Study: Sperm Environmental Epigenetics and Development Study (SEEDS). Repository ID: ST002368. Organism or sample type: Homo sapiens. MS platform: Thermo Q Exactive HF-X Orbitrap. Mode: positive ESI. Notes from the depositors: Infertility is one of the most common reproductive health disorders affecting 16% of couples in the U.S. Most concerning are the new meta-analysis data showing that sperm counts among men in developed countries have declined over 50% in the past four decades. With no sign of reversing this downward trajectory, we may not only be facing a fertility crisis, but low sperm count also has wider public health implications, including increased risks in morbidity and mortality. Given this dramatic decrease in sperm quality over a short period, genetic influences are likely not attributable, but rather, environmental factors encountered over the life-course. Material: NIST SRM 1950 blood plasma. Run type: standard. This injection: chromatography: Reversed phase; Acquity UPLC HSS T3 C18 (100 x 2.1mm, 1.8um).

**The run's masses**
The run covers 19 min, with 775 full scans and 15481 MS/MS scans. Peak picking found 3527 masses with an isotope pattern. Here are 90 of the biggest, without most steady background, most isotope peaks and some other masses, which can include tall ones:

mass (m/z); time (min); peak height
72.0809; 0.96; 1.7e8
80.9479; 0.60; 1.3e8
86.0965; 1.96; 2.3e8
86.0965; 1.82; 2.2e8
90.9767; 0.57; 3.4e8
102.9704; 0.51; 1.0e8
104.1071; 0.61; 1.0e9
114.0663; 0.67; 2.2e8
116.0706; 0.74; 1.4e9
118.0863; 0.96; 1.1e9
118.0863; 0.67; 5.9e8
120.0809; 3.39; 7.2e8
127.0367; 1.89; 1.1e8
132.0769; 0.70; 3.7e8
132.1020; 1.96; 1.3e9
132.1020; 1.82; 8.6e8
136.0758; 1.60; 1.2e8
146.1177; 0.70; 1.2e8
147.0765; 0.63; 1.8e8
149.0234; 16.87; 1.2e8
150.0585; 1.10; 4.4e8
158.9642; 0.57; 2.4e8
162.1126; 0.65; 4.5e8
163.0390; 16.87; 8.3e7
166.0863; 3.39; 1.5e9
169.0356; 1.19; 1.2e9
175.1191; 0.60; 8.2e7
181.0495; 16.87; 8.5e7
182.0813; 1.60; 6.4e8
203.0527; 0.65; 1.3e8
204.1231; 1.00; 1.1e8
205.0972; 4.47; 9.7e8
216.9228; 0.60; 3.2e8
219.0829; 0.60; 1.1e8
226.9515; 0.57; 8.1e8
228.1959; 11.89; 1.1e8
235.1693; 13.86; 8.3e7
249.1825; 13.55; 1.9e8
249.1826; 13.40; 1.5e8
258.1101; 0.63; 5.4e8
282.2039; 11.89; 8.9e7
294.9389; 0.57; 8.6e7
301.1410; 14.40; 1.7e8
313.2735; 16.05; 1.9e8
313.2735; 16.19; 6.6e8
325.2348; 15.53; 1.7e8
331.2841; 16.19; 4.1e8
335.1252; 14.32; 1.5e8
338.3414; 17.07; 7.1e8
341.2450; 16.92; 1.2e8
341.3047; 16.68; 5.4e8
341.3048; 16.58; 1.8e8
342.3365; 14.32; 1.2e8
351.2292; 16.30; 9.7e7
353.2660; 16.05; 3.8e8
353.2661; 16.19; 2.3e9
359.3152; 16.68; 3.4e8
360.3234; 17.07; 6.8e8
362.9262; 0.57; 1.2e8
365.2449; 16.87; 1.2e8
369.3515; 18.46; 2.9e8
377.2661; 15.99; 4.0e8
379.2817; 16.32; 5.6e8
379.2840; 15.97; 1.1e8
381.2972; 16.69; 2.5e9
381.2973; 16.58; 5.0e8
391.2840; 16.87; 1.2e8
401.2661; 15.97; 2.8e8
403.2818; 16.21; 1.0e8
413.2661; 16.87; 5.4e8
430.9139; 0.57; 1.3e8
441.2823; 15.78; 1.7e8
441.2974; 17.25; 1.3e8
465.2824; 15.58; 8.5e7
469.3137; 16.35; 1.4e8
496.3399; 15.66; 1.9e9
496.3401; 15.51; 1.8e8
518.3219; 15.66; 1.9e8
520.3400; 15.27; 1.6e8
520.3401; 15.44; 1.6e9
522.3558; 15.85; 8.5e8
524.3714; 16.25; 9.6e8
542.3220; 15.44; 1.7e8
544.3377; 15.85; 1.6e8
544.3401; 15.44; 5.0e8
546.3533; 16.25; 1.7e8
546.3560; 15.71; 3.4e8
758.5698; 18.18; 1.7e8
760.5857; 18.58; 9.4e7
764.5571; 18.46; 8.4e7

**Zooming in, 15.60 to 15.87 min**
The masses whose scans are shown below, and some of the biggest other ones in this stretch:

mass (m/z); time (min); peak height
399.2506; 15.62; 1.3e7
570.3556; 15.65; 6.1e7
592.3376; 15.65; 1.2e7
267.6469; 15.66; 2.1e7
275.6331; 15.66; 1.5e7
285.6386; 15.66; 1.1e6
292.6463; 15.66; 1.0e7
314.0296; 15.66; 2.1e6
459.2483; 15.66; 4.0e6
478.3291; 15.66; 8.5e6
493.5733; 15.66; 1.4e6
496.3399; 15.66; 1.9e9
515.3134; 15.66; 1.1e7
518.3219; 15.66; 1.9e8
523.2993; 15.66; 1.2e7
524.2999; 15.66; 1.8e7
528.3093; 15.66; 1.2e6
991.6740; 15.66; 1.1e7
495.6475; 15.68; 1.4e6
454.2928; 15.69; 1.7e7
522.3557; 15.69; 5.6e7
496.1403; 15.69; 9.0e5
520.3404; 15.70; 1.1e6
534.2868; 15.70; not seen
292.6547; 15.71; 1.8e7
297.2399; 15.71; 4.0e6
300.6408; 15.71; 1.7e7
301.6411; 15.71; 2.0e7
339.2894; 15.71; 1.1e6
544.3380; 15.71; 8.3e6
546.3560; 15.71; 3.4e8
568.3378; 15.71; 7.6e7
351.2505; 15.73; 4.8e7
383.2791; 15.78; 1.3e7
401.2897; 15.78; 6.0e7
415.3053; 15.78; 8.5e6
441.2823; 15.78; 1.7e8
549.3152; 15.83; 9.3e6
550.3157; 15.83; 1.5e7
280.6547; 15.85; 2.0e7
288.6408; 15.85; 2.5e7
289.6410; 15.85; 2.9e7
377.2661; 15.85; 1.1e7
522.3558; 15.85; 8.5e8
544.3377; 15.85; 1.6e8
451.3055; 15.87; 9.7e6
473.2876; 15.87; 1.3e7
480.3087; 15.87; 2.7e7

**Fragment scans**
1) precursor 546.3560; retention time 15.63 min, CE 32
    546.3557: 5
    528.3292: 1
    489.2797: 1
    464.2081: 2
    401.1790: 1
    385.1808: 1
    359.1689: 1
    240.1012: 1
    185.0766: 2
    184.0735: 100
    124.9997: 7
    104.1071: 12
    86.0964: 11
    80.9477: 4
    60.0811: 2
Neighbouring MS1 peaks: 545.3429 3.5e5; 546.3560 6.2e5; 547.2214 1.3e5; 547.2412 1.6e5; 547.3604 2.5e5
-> Lipid: LPC 20:3 (C28H52NO7P, [M+H]+). Double-bond position and branching are not determined.
Assigned peaks: 86.0964: C5H12N+; 104.1071: C5H14NO+; 124.9997: C2H6O4P+; 184.0735: C5H15NO4P+; 546.3557: C28H53NO7P+ precursor

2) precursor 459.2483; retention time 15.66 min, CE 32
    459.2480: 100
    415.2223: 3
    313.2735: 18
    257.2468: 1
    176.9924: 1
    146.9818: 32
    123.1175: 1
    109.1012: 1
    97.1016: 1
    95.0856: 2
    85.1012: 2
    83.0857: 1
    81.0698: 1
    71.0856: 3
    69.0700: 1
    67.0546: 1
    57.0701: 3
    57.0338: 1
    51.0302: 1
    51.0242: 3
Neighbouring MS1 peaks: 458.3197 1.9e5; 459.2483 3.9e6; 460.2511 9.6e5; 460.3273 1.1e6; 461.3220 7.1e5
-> Tentative composition C21H41NaO7P+.
Assigned peaks: 57.0701: C4H9+; 71.0856: C5H11+; 85.1012: C6H13+; 95.0856: C7H11+; 146.9818: C2H5NaO4P+; 176.9924: C3H7NaO5P+; 313.2735: C19H37O3+; 415.2223: C19H37NaO6P+ loss of C2H4O; 459.2480: C21H41NaO7P+ precursor
Structure candidates for C21H41O7P [M+Na]+, most likely first: CCCCCCCCCCCCCCCC(=O)OCC(O)COP1(=O)OCCO1 (in silico): 0.12; none of these: 0.88

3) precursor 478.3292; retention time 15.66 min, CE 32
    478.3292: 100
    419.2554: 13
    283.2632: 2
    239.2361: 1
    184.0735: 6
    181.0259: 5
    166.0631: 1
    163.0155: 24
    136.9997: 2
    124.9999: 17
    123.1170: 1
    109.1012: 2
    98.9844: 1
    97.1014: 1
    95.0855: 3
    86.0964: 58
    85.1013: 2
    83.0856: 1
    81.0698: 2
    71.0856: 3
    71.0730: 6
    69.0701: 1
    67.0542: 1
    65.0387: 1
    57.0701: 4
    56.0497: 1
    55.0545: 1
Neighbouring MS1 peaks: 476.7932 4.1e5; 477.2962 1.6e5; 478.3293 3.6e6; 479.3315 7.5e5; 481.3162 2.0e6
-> Likely the lipid LPC 16:0 (C24H50NO7P, [M+H-H2O]+).
Assigned peaks: 57.0701: C4H9+; 71.0856: C5H11+; 86.0964: C5H12N+; 95.0855: C7H11+; 124.9999: C2H6O4P+; 163.0155: C5H8O4P+; 181.0259: C5H10O5P+; 184.0735: C5H15NO4P+; 419.2554: C21H40O6P+ loss of C3H9N; 478.3292: C24H49NO6P+ precursor

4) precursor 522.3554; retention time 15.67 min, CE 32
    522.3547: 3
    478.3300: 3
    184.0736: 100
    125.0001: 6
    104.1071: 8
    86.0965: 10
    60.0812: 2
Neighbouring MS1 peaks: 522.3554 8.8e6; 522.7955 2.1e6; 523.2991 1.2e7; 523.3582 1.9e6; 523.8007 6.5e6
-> [M+H]+ of LPC 18:1, C26H52NO7P (rule-based lipid annotation).
Assigned peaks: 86.0965: C5H12N+; 104.1071: C5H14NO+; 125.0001: C2H6O4P+; 184.0736: C5H15NO4P+; 522.3547: C26H53NO7P+ precursor

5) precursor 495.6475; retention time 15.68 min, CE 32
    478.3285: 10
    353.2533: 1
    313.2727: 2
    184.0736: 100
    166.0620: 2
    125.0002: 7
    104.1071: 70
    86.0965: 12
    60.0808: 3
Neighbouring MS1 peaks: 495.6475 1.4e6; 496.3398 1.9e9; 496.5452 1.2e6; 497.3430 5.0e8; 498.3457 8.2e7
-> By mass alone: 104.1071 C5H14NO+, 86.0965 C5H12N+. Commonly read as 104.1071 (choline), though other structures fit. The spectrum may be mixed.

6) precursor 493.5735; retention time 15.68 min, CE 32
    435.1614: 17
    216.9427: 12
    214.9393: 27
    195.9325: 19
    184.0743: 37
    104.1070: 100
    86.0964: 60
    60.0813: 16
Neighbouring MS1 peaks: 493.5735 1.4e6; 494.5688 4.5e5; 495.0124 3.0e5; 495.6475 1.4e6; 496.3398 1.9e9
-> By mass alone: 104.1070 C5H14NO+, 86.0964 C5H12N+, 60.0813 C3H10N+. Commonly read as 104.1070 (choline), though other structures fit.

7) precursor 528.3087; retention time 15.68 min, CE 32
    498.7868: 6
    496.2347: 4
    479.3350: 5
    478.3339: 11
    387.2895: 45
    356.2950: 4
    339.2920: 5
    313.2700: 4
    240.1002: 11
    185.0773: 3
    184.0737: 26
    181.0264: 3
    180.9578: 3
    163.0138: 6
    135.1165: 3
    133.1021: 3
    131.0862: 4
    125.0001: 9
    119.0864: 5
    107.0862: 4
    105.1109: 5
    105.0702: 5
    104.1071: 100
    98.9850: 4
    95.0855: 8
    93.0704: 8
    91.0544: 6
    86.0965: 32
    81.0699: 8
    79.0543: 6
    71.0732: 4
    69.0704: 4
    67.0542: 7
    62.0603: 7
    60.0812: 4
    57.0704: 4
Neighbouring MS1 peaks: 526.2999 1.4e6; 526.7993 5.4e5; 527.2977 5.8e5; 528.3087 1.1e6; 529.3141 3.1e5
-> Tentative composition C27H47NO7P+.
Assigned peaks: 60.0812: C3H10N+; 62.0603: C2H8NO+; 67.0542: C5H7+; 69.0704: C5H9+; 79.0543: C6H7+; 81.0699: C6H9+; 86.0965: C5H12N+; 91.0544: C7H7+; 93.0704: C7H9+; 95.0855: C7H11+; 104.1071: C5H14NO+; 105.0702: C8H9+; 119.0864: C9H11+; 125.0001: C2H6O4P+; 131.0862: C10H11+; 184.0737: C5H15NO4P+; 240.1002: C8H19NO5P+; 356.2950: C24H38NO+; 387.2895: C25H39O3+

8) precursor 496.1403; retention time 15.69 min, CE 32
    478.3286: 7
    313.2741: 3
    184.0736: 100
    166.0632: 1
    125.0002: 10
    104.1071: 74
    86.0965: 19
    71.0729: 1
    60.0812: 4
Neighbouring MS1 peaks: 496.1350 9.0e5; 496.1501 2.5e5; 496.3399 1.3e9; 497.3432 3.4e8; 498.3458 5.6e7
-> Candidate ion formulas, none certain: C24H27NNaO7S+, score 0.59. If right, neutral C24H27NO7S, [M+Na]+. If C24H27NNaO7S+: peaks explained: 104.1071 C5H14NO+, 86.0965 C5H12N+.

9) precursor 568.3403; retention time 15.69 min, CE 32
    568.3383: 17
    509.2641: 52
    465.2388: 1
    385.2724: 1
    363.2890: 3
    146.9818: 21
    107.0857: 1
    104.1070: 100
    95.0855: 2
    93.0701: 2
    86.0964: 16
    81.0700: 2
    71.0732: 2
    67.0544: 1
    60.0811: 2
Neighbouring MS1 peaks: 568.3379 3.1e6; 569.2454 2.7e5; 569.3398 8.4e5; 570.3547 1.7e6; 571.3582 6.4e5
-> Elutes with scan 1, and together they fit one molecule, C28H52NO7P, as [M+H]+ there and [M+Na]+ here. Tentatively the lipid LPC 20:3 (C28H52NO7P, [M+Na]+).
Assigned peaks: 86.0964: C5H12N+; 104.1070: C5H14NO+; 146.9818: C2H5NaO4P+; 509.2641: C25H43NaO7P+ loss of C3H9N; 568.3383: C28H52NNaO7P+ precursor

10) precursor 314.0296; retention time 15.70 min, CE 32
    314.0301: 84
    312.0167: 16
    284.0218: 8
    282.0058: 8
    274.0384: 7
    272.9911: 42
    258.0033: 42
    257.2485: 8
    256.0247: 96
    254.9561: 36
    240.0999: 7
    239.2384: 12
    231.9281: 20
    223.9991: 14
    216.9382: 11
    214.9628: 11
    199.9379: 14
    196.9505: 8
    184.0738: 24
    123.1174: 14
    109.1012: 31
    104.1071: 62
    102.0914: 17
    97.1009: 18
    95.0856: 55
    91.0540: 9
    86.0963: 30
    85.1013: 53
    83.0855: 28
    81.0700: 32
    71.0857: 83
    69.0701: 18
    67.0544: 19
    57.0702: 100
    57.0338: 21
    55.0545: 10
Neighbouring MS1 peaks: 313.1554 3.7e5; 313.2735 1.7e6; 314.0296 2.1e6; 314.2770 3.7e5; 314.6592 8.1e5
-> Mass differences fit C3H9N to 254.9561. By mass alone: 109.1012 C8H13+, 104.1071 C5H14NO+, 102.0914 C5H12NO+, 97.1009 C7H13+, 95.0856 C7H11+, 91.0540 C7H7+, 86.0963 C5H12N+, 85.1013 C6H13+, 83.0855 C6H11+, 81.0700 C6H9+, 71.0857 C5H11+, 69.0701 C5H9+, 67.0544 C5H7+, 57.0702 C4H9+, 57.0338 C3H5O+, 55.0545 C4H7+. Commonly read as 104.1071 (choline), though other structures fit. Candidate ion formulas, none certain: C10H13NNaO7S+, score 0.10.

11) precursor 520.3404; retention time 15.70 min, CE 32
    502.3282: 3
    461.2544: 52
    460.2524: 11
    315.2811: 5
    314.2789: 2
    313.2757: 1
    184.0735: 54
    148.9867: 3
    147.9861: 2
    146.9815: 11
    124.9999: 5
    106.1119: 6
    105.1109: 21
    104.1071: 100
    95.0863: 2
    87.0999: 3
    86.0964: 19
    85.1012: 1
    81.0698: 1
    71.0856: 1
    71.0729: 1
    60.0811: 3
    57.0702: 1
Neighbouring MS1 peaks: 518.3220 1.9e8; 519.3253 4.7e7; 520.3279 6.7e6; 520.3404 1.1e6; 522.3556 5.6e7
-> Tentatively the lipid LPC 18:2 (C26H50NO7P, [M+H]+). The spectrum may be mixed.
Assigned peaks: 86.0964: C5H12N+; 104.1071: C5H14NO+; 124.9999: C2H6O4P+; 184.0735: C5H15NO4P+

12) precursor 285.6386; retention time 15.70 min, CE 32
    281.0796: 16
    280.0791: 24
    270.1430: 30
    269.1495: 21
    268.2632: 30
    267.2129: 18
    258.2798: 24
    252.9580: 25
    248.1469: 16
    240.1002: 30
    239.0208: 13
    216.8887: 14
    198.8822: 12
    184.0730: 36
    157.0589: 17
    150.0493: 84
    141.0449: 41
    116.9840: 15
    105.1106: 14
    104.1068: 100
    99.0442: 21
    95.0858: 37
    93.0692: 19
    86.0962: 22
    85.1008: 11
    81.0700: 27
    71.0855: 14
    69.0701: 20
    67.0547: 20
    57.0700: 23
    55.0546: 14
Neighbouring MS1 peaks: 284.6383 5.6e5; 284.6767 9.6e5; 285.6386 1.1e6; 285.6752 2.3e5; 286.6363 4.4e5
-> By mass alone: 85.1008 C6H13+, 81.0700 C6H9+, 71.0855 C5H11+, 69.0701 C5H9+, 67.0547 C5H7+, 57.0700 C4H9+, 55.0546 C4H7+.

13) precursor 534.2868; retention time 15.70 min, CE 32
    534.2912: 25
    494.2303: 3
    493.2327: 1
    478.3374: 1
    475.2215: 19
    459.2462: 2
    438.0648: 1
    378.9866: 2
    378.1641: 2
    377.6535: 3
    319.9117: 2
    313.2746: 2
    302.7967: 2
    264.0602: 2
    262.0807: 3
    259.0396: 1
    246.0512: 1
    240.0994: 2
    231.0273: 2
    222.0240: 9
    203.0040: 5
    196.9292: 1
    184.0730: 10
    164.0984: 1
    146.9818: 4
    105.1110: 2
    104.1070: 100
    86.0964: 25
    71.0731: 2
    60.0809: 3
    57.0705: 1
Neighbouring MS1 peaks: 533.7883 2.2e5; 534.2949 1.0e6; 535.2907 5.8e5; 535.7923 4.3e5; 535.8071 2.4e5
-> By mass alone: 104.1070 C5H14NO+, 86.0964 C5H12N+. Commonly read as 104.1070 (choline), though other structures fit.

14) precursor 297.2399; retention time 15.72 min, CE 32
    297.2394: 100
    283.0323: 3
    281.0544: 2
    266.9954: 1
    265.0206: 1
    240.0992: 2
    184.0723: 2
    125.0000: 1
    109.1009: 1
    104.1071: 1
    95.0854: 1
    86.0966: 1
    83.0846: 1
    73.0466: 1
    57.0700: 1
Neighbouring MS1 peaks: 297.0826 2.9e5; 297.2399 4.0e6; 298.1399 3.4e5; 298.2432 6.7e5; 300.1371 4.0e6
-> By mass alone: 104.1071 C5H14NO+, 95.0854 C7H11+, 86.0966 C5H12N+, 57.0700 C4H9+. Commonly read as 104.1071 (choline), though other structures fit.

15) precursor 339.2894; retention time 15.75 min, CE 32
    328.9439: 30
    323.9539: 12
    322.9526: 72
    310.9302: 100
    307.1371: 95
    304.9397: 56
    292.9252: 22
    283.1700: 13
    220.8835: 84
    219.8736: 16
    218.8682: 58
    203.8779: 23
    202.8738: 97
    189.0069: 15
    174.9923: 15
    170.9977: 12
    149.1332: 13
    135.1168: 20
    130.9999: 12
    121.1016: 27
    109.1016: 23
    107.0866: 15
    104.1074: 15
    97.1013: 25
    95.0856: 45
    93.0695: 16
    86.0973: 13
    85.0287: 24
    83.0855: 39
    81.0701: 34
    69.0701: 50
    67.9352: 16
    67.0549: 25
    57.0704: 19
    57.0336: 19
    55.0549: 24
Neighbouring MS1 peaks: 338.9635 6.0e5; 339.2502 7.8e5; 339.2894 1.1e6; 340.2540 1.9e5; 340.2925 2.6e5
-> By mass alone: 135.1168 C10H15+, 121.1016 C9H13+, 109.1016 C8H13+, 104.1074 C5H14NO+, 97.1013 C7H13+, 95.0856 C7H11+, 93.0695 C7H9+, 85.0287 C4H5O2+, 83.0855 C6H11+, 81.0701 C6H9+, 69.0701 C5H9+, 57.0704 C4H9+, 57.0336 C3H5O+. The spectrum may be mixed.

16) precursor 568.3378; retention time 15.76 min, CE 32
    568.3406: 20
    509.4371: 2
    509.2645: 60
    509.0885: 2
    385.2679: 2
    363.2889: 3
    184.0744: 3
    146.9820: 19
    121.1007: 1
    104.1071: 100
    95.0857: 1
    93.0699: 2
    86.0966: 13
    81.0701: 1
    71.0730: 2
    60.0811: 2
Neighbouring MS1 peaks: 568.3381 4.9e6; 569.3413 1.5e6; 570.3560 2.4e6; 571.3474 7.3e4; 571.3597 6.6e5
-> Elutes with scan 1, and together they fit one molecule, C28H52NO7P, as [M+H]+ there and [M+Na]+ here. Tentatively the lipid LPC 20:3 (C28H52NO7P, [M+Na]+).
Assigned peaks: 86.0966: C5H12N+; 104.1071: C5H14NO+; 146.9820: C2H5NaO4P+; 509.2645: C25H43NaO7P+ loss of C3H9N; 568.3406: C28H52NNaO7P+ precursor

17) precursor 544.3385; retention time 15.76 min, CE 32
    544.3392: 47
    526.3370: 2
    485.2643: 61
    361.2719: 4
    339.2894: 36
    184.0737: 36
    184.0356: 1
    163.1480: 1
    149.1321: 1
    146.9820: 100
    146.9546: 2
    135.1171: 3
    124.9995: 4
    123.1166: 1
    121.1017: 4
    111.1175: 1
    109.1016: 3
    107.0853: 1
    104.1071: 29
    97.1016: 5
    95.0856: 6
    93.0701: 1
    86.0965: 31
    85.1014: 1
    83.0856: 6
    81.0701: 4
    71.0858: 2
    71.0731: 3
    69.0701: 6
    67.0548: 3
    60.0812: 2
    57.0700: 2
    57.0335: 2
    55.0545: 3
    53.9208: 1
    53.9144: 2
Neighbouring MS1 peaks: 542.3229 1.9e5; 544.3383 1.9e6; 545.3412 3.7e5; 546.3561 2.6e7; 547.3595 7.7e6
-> Elutes with scan 4, and the two masses fit one molecule, C26H52NO7P, as [M+H]+ there and [M+Na]+ here. Likely the lipid LPC 18:1 (C26H52NO7P, [M+Na]+).
Assigned peaks: 69.0701: C5H9+; 81.0701: C6H9+; 83.0856: C6H11+; 86.0965: C5H12N+; 95.0856: C7H11+; 97.1016: C7H13+; 104.1071: C5H14NO+; 146.9820: C2H5NaO4P+; 339.2894: C21H39O3+; 485.2643: C23H43NaO7P+ loss of C3H9N; 544.3392: C26H52NNaO7P+ precursor

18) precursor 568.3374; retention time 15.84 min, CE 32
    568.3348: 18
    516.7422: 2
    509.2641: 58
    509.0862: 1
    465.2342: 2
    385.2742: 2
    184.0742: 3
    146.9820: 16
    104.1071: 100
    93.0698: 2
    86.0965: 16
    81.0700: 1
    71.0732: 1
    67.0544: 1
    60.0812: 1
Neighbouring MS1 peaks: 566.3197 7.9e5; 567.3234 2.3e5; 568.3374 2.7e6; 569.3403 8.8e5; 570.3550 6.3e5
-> This mass peaks at the same time as that of scan 1, and the two masses fit one molecule, C28H52NO7P, as [M+H]+ there and [M+Na]+ here. Tentatively the lipid LPC 20:3 (C28H52NO7P, [M+Na]+).
Assigned peaks: 86.0965: C5H12N+; 104.1071: C5H14NO+; 146.9820: C2H5NaO4P+; 509.2641: C25H43NaO7P+ loss of C3H9N; 568.3348: C28H52NNaO7P+ precursor

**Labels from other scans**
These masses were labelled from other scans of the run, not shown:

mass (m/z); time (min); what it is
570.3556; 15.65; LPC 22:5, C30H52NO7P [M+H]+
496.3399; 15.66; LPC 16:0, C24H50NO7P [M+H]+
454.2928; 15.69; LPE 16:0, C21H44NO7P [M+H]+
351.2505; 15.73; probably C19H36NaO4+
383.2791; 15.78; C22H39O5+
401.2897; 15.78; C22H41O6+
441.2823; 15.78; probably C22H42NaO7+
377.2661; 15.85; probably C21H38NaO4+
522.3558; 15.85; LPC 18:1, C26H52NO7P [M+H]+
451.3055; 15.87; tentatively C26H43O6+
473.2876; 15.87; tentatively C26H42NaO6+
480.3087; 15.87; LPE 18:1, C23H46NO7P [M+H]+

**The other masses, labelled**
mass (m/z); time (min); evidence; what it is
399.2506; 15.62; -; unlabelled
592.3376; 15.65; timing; probably [M+Na]+ of the molecule that gives 570.3556 (LPC 22:5)
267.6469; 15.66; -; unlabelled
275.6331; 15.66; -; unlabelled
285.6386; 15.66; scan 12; unlabelled
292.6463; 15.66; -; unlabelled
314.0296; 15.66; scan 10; unlabelled
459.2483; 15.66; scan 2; tentatively C21H41NaO7P+
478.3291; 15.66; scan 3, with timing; probably [M+H-H2O]+ of the molecule that gives 496.3399 (LPC 16:0)
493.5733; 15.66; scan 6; unlabelled
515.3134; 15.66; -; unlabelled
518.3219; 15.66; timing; probably [M+Na]+ of the molecule that gives 496.3399 (LPC 16:0)
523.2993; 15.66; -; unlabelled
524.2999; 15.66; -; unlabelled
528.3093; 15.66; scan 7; tentatively C27H47NO7P+
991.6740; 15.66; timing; probably [2M+H]+ of the molecule that gives 496.3399 (LPC 16:0)
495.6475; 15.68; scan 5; unlabelled
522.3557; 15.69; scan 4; LPC 18:1, C26H52NO7P [M+H]+
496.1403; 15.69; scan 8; unlabelled
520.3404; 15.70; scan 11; tentatively LPC 18:2, C26H50NO7P [M+H]+ (the spectrum may be mixed)
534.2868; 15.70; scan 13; unlabelled
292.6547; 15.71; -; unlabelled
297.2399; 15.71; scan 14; unlabelled
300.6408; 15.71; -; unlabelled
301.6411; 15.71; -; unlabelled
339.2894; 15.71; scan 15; unlabelled
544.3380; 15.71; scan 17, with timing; probably [M+Na]+ of the molecule that gives 522.3557 (LPC 18:1)
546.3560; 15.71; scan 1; LPC 20:3, C28H52NO7P [M+H]+
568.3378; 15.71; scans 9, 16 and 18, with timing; probably [M+Na]+ of the molecule that gives 546.3560 (LPC 20:3)
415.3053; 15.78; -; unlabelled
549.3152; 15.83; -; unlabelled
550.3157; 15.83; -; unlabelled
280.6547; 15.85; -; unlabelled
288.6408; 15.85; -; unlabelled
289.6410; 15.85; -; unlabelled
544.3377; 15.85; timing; probably [M+Na]+ of the molecule that gives 522.3558 (LPC 18:1)

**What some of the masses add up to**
- At 15.65 min, 2 masses probably come from one molecule, LPC 22:5 (C30H52NO7P): 570.3556 [M+H]+ and 592.3376 [M+Na]+.
- At 15.66 min, 4 masses probably come from one molecule, LPC 16:0 (C24H50NO7P): 496.3399 [M+H]+, 518.3219 [M+Na]+, 478.3291 [M+H-H2O]+ and 991.6740 [2M+H]+.
- At 15.69 min, 2 masses probably come from one molecule, LPC 18:1 (C26H52NO7P): 522.3557 [M+H]+ and 544.3380 [M+Na]+.
- At 15.71 min, 2 masses probably come from one molecule, LPC 20:3 (C28H52NO7P): 546.3560 [M+H]+ and 568.3378 [M+Na]+.
- At 15.85 min, 2 masses probably come from one molecule, LPC 18:1 (C26H52NO7P): 522.3558 [M+H]+ and 544.3377 [M+Na]+.